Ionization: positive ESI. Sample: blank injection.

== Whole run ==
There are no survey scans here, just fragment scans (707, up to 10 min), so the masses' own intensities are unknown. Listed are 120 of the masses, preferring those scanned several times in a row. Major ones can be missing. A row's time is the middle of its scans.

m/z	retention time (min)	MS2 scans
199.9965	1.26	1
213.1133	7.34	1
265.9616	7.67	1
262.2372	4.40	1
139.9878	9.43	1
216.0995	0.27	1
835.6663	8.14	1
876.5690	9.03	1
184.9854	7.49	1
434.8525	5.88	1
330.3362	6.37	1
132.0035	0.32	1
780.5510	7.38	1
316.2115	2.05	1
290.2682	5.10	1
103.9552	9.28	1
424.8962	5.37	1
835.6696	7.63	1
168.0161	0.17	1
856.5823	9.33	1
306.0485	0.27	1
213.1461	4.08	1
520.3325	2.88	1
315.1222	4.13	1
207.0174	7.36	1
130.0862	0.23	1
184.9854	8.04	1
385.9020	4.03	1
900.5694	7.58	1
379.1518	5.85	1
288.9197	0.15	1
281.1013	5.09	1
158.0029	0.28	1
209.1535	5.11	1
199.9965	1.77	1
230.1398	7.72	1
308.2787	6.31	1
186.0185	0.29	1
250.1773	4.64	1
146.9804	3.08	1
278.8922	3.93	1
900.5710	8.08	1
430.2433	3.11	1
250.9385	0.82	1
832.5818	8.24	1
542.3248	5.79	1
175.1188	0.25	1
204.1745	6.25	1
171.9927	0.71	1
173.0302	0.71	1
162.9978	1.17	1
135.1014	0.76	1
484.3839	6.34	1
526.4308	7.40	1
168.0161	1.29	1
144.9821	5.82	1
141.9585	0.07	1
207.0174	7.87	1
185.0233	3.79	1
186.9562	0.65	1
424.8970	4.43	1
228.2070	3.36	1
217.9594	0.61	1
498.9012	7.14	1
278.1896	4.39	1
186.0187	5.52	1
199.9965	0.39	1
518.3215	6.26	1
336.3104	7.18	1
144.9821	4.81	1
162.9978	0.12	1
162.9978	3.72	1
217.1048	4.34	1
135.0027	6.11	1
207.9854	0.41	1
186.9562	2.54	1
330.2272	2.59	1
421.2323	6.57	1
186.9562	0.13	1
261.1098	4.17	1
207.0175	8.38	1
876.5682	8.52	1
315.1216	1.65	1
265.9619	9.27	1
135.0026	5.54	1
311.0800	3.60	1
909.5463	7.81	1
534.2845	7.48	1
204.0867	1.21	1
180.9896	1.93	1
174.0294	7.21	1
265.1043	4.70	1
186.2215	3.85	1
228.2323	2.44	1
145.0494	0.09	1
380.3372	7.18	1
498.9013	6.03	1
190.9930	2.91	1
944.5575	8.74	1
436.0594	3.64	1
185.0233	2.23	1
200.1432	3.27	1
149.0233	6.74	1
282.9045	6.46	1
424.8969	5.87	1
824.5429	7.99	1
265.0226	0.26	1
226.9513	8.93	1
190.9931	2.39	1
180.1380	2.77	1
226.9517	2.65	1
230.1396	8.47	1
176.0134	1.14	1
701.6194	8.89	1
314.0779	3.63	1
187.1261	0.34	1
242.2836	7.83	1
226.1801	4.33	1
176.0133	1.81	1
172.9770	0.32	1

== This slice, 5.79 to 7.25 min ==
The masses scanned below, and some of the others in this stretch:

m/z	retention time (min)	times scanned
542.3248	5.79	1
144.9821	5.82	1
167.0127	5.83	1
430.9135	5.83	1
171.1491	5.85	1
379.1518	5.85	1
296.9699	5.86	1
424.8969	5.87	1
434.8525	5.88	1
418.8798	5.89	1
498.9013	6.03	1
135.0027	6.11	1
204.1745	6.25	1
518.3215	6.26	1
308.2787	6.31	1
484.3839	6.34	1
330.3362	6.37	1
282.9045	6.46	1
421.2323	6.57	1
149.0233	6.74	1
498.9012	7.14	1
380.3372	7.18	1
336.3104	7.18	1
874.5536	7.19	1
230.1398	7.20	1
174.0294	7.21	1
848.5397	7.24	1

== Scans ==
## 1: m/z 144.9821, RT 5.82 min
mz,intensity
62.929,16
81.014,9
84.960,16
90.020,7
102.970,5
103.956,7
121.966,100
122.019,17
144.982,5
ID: Likely inorganic or metal-containing ion.

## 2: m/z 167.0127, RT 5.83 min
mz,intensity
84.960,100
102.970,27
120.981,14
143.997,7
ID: Likely inorganic or metal-containing ion.

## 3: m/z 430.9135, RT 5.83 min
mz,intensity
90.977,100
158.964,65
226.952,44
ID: Likely salt cluster ion.

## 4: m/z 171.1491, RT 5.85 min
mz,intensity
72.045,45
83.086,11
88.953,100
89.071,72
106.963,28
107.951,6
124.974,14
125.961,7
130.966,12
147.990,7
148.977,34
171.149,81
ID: Likely formula C9H18N2O ([M+H]+, ion C9H19N2O+).

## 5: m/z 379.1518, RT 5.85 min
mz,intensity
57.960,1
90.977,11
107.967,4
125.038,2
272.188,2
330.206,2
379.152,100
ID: Ion formula probably C21H24NaO5+. A better scan would help confirm this.

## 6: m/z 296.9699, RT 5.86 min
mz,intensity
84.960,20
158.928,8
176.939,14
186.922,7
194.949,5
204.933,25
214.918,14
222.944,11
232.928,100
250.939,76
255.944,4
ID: Likely inorganic or metal-containing ion.

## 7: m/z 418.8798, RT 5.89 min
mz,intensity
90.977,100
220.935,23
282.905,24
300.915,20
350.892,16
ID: Likely inorganic or metal-containing ion.

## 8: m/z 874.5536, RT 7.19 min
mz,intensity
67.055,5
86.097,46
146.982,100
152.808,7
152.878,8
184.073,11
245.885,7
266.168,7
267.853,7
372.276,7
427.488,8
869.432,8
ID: Ion formula probably C47H82NNaO10P+. This ion alone may not settle the call.
Peak assignments:
m/z 67.055 C5H7+
m/z 86.097 C5H12N+
m/z 146.982 C2H5NaO4P+

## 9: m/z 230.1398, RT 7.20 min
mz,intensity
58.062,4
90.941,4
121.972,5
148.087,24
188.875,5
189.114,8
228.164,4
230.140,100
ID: Ion formula probably C12H16N5+. A better scan would help confirm this.
Peak assignments:
m/z 148.087 C8H10N3+ (C4H6N2 lost)
m/z 189.114 C10H13N4+ (C2H3N lost)
m/z 230.140 C12H16N5+ (precursor)

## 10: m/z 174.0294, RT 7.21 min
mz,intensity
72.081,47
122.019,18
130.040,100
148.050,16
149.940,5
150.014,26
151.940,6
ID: Losses from the precursor: CO2 to 130.040.

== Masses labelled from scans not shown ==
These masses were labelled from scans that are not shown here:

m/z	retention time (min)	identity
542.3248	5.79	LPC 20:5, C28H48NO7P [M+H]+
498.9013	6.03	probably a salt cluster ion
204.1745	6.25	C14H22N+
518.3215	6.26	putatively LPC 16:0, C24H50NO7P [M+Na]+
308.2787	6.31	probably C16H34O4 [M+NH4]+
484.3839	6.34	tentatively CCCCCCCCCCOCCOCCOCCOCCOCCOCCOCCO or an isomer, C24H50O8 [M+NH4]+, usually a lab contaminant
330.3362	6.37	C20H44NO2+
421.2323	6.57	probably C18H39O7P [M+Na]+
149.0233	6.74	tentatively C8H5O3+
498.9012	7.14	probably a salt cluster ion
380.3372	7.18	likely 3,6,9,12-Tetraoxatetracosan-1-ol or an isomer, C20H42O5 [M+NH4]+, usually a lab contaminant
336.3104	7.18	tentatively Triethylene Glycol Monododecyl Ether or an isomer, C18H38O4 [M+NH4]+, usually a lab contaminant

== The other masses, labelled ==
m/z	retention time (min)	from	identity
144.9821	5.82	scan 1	probably an inorganic or metal-containing ion
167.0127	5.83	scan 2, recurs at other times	probably an inorganic or metal-containing ion (perhaps background, or a peak's tail)
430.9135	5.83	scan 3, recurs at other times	probably a salt cluster ion (perhaps background, or a peak's tail)
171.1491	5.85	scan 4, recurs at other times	probably C9H18N2O [M+H]+ (perhaps background, or a peak's tail)
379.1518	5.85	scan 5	tentatively C21H24NaO5+
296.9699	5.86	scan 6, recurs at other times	probably an inorganic or metal-containing ion (perhaps background, or a peak's tail)
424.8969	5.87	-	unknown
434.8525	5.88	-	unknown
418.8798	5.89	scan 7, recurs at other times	probably an inorganic or metal-containing ion (perhaps background, or a peak's tail)
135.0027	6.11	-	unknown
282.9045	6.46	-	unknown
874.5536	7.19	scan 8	tentatively C47H82NNaO10P+
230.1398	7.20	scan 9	tentatively C12H16N5+
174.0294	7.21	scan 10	unknown
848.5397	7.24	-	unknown